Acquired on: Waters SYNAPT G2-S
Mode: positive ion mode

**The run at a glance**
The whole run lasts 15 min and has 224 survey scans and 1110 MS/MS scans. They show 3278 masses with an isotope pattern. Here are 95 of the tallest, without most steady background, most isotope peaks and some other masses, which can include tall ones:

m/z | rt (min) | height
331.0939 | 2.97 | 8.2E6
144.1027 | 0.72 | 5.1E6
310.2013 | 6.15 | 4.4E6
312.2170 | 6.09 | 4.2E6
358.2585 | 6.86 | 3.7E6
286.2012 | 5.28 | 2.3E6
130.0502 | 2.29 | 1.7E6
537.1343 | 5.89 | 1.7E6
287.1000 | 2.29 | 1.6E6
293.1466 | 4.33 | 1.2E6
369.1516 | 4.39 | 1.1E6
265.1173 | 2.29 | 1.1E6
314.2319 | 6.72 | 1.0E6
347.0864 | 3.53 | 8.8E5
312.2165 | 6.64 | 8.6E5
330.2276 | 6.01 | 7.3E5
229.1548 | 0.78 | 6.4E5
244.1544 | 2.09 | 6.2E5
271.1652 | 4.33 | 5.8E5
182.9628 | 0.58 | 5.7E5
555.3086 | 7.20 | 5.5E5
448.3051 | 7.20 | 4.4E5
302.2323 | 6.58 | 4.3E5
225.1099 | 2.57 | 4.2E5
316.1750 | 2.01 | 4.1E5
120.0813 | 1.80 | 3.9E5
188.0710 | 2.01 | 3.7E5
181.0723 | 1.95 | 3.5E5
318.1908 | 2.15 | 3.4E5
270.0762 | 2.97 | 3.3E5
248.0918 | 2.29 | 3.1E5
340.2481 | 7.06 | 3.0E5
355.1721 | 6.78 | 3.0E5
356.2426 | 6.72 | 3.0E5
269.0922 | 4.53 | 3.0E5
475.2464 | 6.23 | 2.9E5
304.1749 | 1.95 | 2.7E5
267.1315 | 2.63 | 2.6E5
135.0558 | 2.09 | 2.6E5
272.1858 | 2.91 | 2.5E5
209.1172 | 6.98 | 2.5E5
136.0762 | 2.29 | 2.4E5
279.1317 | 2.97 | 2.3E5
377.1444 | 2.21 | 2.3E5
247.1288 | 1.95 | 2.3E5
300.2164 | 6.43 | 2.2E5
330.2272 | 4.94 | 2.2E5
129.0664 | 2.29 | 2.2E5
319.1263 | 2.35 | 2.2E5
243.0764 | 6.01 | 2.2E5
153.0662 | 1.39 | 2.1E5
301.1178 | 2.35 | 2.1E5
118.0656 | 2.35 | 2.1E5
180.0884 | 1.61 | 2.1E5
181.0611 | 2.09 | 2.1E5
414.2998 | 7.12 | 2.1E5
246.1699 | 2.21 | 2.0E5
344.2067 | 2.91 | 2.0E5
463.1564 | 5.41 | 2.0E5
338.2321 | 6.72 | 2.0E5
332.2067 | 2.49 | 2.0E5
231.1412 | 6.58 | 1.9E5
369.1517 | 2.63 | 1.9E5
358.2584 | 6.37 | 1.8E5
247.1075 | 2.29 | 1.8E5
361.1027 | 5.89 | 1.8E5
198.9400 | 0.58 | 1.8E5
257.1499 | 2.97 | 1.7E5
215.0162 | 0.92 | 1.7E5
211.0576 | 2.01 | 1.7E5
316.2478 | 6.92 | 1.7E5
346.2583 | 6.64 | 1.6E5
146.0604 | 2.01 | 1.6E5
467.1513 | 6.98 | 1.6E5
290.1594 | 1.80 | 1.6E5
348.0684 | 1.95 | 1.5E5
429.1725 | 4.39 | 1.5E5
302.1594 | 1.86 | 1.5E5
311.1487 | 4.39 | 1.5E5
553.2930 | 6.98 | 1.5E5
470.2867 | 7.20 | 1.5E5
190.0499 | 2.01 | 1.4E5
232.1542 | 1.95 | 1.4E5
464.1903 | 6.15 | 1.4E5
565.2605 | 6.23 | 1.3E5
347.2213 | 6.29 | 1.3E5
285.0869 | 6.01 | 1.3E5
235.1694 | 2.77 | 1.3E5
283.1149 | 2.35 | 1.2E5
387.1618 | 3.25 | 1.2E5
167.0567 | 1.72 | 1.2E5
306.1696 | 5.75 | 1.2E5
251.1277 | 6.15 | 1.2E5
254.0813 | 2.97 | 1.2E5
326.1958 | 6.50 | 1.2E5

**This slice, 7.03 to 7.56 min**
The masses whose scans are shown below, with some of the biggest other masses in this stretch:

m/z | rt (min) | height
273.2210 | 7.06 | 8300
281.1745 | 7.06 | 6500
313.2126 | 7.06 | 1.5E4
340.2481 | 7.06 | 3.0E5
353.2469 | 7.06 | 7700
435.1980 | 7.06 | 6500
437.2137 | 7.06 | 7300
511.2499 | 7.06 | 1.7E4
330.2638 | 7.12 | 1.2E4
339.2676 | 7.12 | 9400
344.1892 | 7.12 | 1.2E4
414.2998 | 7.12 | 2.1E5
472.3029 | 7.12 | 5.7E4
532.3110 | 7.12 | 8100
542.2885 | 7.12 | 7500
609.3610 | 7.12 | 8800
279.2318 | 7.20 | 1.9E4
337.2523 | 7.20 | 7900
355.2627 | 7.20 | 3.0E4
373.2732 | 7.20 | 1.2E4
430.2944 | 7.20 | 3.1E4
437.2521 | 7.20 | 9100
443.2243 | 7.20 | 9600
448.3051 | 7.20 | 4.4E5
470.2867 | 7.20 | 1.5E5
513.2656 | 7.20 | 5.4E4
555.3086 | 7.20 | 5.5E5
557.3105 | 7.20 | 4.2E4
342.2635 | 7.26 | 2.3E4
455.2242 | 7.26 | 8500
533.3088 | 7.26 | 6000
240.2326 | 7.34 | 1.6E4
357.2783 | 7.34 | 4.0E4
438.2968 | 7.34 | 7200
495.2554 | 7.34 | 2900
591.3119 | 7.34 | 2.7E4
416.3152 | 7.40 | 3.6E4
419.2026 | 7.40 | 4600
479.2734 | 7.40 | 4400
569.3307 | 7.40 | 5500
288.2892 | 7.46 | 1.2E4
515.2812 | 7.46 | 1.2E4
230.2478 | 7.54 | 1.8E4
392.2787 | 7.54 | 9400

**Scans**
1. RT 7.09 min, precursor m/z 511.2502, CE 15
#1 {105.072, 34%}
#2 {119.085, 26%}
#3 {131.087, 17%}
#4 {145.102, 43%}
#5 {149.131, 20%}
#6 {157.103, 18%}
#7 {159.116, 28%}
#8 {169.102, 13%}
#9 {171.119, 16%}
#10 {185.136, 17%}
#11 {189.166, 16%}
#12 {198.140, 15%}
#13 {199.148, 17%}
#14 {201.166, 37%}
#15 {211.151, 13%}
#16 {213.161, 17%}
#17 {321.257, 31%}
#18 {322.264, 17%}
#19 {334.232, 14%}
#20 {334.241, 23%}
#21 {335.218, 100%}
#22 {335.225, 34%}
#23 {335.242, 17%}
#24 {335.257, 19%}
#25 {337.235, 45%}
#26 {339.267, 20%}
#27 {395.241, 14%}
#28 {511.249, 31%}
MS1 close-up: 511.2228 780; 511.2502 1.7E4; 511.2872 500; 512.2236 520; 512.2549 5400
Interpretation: Precursor loses C6H8O6 to 335.218. Small ions: 169.102 C13H13+, 145.102 C11H13+.

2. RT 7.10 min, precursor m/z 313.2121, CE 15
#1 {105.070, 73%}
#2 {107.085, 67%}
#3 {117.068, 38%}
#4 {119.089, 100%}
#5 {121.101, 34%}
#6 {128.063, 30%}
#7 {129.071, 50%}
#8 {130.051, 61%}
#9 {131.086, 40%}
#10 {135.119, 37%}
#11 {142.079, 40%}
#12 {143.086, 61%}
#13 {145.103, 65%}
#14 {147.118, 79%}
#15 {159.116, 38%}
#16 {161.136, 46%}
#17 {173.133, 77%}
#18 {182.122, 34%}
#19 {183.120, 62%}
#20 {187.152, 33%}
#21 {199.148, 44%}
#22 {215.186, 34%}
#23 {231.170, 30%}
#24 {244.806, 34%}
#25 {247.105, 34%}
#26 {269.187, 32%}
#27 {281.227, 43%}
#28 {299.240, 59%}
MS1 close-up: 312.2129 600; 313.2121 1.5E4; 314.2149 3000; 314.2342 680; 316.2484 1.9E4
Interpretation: Tentative composition C19H30NaO2+. May be an in-source fragment.

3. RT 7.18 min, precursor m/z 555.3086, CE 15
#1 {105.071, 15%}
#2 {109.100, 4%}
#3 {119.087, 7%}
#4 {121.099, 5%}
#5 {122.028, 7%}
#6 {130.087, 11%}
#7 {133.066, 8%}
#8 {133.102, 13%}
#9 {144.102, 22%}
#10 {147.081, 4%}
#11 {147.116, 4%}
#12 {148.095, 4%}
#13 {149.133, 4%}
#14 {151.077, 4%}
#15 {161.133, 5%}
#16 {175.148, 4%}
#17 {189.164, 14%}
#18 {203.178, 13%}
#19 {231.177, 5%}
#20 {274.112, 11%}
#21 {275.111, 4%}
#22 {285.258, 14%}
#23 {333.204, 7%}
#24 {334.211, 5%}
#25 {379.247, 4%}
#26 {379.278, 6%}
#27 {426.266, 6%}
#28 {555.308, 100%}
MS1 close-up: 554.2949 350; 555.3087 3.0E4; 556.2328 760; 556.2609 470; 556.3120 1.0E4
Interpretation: Precursor loses C5H7NO3 to 426.266, C6H8O6 to 379.278. Small ions: 161.133 C12H17+, 149.133 C11H17+, 133.102 C10H13+, 105.071 C8H9+.

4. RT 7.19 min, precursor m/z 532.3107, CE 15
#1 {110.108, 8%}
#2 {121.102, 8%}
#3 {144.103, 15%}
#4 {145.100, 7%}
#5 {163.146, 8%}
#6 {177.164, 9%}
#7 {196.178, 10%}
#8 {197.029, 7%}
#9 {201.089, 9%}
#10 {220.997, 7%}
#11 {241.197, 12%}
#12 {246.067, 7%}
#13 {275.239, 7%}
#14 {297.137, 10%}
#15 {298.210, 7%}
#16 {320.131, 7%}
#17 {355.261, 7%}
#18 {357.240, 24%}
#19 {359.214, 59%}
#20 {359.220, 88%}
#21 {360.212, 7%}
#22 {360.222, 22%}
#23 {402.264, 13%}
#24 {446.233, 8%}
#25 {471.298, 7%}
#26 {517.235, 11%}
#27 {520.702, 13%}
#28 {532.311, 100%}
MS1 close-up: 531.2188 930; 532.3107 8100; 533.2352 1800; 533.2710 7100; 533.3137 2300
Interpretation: Small ions: 144.103 C7H14NO2+, 121.102 C9H13+.

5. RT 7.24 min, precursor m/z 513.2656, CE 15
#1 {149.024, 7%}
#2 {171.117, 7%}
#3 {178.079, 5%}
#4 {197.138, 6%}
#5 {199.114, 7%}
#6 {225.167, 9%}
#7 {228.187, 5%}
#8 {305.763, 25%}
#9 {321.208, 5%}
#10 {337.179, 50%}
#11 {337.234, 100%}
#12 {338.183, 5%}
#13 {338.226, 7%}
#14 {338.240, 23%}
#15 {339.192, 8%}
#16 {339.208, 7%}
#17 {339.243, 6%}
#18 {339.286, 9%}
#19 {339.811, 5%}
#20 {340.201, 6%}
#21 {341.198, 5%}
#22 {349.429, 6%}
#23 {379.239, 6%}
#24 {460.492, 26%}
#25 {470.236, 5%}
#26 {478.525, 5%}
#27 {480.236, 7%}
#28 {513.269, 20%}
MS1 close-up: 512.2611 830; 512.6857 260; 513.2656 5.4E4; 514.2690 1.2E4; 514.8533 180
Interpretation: Tentative composition C24H42NaO10+. This scan alone may not settle the call.

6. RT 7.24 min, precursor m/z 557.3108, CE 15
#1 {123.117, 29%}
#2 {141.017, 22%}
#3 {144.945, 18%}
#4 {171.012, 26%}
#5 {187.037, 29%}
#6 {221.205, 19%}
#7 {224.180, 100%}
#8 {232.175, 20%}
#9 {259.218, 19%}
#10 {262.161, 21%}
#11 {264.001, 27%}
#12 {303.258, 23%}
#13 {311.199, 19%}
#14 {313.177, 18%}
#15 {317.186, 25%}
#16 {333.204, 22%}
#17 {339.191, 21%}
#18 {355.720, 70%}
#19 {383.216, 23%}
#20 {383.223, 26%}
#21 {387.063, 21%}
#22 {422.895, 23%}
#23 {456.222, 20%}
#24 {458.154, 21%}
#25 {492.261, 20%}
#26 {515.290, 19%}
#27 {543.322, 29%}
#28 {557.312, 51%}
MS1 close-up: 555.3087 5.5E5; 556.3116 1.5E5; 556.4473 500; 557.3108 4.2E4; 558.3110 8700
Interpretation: Small ions: 123.117 C9H15+.

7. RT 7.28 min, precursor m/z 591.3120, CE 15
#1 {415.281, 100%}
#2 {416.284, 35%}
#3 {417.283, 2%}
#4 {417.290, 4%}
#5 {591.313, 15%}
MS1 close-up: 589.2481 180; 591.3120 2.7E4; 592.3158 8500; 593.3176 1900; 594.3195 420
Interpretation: Tentatively deoxycholic acid 3-glucuronide, CC(CCC(=O)O)C1CCC2C3CCC4CC(OC5OC(C(=O)O)C(O)C(O)C5O)CCC4(C)C3CC(O)C12C or a related isomer (C30H48O10, [M+Na]+). Estimated probability 0.70. Likely class: Steroids and steroid derivatives.
Fragment ions: 591.313 precursor | 415.281 C24H40NaO4+

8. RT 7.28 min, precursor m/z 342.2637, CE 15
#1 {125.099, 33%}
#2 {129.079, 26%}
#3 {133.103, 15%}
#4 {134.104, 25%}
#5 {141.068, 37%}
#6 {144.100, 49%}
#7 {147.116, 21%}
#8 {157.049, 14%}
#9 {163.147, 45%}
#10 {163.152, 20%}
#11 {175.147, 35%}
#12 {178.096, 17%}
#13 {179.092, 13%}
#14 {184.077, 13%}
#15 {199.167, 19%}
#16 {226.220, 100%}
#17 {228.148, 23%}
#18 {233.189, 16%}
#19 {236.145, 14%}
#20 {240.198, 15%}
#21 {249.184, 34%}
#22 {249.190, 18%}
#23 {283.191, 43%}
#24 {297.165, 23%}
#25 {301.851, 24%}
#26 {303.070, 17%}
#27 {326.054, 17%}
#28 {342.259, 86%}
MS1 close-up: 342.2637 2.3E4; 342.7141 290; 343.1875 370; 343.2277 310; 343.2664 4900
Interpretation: Tentative composition C19H36NO4+. This scan alone may not settle the call. Some main peaks are unassigned, so the spectrum may be mixed.

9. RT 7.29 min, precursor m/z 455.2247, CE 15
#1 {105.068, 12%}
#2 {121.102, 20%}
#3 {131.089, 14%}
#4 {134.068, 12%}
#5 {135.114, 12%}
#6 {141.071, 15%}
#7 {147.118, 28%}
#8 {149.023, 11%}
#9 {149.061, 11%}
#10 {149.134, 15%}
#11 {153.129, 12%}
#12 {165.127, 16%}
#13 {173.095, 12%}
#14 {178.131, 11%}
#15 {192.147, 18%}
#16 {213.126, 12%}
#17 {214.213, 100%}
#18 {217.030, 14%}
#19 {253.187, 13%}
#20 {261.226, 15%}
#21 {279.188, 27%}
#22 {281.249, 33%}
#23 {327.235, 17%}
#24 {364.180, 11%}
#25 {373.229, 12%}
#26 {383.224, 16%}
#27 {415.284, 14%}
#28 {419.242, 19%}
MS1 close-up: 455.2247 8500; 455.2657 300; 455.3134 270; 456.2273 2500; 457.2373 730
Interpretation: Small ions: 149.134 C11H17+, 147.118 C11H15+, 121.102 C9H13+.

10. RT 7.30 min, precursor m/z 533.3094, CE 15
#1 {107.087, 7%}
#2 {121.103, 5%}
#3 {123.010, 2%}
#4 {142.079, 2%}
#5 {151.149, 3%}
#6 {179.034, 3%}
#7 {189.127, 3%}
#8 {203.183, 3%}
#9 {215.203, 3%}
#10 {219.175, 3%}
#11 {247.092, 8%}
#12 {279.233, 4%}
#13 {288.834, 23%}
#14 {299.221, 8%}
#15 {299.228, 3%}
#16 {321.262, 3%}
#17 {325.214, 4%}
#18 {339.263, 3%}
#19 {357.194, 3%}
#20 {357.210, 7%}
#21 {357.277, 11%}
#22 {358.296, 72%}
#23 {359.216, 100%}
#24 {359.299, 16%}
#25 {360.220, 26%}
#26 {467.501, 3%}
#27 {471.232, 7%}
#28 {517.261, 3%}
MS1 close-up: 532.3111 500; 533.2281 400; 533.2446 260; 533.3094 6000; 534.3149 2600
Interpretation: Precursor loses C6H8O6 to 357.277. Small ions: 121.103 C9H13+.

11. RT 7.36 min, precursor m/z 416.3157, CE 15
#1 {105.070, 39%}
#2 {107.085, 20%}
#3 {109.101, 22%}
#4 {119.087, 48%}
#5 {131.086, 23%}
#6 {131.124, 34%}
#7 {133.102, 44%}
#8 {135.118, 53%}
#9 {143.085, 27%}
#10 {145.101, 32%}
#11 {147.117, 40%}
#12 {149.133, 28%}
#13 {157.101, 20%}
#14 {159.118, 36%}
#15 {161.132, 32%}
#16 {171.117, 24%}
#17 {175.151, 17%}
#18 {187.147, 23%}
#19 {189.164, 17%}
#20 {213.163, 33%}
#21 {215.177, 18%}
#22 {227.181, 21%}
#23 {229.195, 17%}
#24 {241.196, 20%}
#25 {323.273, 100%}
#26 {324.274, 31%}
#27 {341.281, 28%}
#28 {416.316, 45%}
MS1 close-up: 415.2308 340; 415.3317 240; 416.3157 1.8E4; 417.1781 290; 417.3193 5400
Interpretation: Ion formula C26H42NO3+; adduct and structure open. Estimated probability 0.97. Likely class: Steroids and steroid derivatives. This scan alone may not settle the call.
Fragment ions: 416.316 precursor | 323.273 C24H35+ (C2H7NO3 lost) | 241.196 C18H25+ | 229.195 C17H25+ | 227.181 C17H23+ | 213.163 C16H21+ | 189.164 C14H21+ | 187.147 C14H19+ | 171.117 C13H15+ | 161.132 C12H17+ | 159.118 C12H15+ | 157.101 C12H13+ | 149.133 C11H17+ | 147.117 C11H15+ | 145.101 C11H13+ | 143.085 C11H11+ | 135.118 C10H15+ | 133.102 C10H13+ | 131.086 C10H11+ | 119.087 C9H11+ | 109.101 C8H13+ | 107.085 C8H11+ | 105.070 C8H9+

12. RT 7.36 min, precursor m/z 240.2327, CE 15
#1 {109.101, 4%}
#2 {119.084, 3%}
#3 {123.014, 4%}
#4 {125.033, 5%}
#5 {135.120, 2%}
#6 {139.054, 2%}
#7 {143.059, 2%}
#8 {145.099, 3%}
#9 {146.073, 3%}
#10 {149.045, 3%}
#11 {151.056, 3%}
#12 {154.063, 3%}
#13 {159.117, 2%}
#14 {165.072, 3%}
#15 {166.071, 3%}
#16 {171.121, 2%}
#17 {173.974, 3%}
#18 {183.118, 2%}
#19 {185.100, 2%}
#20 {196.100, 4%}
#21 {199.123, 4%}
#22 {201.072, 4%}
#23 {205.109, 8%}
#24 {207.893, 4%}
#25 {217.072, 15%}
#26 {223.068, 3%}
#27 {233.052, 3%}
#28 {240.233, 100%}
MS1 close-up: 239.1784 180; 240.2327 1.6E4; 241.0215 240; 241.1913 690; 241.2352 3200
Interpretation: Ion formula C15H30NO+; adduct and structure open. This scan alone may not settle the call.

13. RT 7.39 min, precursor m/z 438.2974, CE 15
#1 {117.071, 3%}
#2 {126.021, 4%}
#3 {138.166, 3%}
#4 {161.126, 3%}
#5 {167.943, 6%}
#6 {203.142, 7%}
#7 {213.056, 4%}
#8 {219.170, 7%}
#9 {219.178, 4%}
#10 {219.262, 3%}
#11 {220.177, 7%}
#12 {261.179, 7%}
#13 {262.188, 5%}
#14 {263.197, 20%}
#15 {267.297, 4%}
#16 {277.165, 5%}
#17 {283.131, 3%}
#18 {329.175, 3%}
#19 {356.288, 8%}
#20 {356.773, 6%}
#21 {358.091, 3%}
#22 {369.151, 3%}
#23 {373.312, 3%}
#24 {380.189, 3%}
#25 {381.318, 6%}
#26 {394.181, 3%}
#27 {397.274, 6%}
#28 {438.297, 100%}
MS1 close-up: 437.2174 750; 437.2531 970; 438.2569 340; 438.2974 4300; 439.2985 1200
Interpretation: Tentative composition C26H41NNaO3+. Another ion of the same compound would help confirm this.

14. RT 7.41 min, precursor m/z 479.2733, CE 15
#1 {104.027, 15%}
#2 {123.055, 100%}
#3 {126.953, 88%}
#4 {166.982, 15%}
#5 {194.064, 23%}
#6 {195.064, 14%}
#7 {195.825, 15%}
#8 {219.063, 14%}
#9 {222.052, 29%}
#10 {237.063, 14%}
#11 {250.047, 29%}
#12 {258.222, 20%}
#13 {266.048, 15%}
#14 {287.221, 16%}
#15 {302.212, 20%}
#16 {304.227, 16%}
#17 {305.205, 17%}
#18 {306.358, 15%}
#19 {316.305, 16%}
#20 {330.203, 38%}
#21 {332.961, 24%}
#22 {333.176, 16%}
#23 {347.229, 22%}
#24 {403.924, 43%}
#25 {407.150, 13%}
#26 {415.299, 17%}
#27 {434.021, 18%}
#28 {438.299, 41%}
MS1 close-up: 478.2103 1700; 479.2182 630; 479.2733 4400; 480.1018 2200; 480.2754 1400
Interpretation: Precursor loses C5H8O4 to 347.229.

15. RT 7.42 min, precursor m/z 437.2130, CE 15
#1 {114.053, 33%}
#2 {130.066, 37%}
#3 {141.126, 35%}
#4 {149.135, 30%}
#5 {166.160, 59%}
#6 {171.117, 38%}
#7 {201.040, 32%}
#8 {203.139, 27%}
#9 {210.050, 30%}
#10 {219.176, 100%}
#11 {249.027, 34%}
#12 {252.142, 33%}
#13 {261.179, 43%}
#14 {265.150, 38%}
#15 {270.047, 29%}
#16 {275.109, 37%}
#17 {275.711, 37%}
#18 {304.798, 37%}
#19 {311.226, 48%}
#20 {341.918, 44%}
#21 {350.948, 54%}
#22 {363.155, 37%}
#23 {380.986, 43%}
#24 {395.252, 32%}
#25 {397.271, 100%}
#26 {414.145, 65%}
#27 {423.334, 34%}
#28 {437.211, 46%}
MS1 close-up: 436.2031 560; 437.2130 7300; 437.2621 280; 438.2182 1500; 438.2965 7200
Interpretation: Precursor loses C6H8O6 to 261.179. Small ions: 171.117 C13H15+, 166.160 C11H20N+, 130.066 C9H8N+.

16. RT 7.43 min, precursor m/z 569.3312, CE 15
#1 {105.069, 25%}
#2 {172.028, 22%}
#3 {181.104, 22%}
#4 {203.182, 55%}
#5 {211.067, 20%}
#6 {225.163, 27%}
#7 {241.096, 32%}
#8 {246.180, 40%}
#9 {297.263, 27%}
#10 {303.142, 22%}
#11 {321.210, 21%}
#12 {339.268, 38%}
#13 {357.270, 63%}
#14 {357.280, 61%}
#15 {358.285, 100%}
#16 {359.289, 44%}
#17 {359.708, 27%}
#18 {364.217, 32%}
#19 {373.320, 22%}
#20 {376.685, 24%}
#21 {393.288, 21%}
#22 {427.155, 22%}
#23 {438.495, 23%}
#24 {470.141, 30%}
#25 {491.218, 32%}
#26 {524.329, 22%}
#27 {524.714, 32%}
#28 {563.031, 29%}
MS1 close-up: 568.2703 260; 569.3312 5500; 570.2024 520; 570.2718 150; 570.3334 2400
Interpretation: Appears at about the same time as scan 7, and the two masses fit one molecule, C30H48O10, as [M+Na]+ there and [M+H]+ here. That would make the ion C30H49O10+.

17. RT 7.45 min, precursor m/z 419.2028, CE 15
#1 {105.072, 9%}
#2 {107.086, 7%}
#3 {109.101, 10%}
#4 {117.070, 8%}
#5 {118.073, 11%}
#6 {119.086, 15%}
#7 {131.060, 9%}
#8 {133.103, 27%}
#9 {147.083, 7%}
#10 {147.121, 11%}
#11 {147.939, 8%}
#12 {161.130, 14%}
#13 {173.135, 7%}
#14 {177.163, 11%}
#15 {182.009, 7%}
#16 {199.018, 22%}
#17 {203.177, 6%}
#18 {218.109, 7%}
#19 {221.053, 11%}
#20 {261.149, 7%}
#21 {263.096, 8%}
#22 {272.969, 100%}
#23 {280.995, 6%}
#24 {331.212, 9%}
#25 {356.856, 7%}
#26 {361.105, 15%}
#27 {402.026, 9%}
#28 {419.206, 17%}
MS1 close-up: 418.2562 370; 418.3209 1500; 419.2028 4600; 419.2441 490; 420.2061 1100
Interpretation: Small ions: 119.086 C9H11+, 109.101 C8H13+, 107.086 C8H11+.

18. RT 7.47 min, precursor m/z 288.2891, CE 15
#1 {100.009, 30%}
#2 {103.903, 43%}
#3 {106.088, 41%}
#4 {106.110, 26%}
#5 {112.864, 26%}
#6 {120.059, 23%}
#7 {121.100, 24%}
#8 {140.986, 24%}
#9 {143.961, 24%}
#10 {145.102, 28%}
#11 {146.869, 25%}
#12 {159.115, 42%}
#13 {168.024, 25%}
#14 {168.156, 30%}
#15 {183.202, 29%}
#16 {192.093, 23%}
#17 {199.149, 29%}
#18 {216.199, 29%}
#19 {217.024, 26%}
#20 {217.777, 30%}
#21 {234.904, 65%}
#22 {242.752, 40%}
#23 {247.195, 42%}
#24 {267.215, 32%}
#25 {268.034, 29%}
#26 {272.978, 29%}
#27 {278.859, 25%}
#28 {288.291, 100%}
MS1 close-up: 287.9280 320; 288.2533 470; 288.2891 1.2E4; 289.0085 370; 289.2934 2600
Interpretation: Tentative composition C17H38NO2+. This scan alone may not settle the call. Some main peaks are unassigned, so the spectrum may be mixed.

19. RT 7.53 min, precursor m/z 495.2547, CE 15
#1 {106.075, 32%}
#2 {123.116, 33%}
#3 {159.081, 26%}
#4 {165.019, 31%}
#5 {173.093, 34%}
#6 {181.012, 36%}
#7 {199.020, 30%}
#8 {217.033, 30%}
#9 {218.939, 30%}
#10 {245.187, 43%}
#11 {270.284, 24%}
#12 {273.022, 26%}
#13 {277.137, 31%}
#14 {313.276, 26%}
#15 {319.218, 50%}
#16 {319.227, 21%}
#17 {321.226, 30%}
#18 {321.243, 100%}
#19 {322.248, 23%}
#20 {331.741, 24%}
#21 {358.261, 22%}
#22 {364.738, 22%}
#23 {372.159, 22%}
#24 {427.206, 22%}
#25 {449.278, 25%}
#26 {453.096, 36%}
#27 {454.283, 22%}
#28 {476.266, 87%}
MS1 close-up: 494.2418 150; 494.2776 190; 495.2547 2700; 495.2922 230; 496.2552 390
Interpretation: Tentative composition C24H40NaO9+. Another ion of the same compound would help confirm this. Estimated probability 0.56.
Fragment ions: 321.243 C20H33O3+ | 321.226 C16H33O6+ | 313.276 C19H37O3+ | 273.022 C8H10NaO9+ | 245.187 C15H26NaO+ | 173.093 C10H14NaO+ | 165.019 C8H5O4+ | 159.081 C11H11O+ | 123.116 C9H15+

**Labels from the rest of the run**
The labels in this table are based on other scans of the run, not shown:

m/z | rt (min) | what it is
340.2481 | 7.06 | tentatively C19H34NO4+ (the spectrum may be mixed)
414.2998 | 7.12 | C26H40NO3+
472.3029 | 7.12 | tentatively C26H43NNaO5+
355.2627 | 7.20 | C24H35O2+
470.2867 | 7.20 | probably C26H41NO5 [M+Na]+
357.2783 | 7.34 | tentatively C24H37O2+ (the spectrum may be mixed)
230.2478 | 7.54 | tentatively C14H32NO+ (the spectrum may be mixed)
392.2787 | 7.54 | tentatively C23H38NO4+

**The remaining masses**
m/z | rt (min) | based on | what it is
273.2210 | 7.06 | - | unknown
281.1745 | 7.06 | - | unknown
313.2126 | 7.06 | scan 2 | tentatively C19H30NaO2+
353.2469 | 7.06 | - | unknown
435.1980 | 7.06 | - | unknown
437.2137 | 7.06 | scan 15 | unknown
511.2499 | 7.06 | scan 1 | unknown
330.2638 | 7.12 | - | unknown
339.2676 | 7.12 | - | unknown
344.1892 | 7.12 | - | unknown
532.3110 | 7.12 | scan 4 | unknown
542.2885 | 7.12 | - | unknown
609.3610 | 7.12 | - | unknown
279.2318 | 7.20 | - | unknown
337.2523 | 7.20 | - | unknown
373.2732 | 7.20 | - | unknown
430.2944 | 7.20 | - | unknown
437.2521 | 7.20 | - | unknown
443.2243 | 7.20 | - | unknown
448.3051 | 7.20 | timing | probably [M+H]+ of the molecule that gives 470.2867 (C26H41NO5)
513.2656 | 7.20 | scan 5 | tentatively C24H42NaO10+
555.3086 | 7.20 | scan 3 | unknown
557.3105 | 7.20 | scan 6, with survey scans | probably an isotope peak of 555.3086
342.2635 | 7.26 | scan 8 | tentatively C19H36NO4+ (the spectrum may be mixed)
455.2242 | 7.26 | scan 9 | unknown
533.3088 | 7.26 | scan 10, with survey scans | probably an isotope peak of 531.3088
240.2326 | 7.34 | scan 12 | probably C15H30NO+
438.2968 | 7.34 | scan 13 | tentatively C26H41NNaO3+
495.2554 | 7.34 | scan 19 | tentatively C24H40NaO9+
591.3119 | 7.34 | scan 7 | tentatively deoxycholic acid 3-glucuronide or an isomer, C30H48O10 [M+Na]+
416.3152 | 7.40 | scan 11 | probably C26H42NO3+
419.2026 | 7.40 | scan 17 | unknown
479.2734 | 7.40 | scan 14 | unknown
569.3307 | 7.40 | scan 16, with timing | probably [M+H]+ of the molecule that gives 591.3119 (tentatively deoxycholic acid 3-glucuronide or an isomer)
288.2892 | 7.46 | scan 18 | tentatively C17H38NO2+ (the spectrum may be mixed)
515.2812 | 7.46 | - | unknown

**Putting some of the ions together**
- At 7.20 min, 2 masses probably come from one molecule, C26H41NO5: 470.2867 [M+Na]+ and 448.3051 [M+H]+.
- At 7.34 min, 2 masses probably come from one molecule, tentatively deoxycholic acid 3-glucuronide or an isomer (C30H48O10): 591.3119 [M+Na]+ and 569.3307 [M+H]+.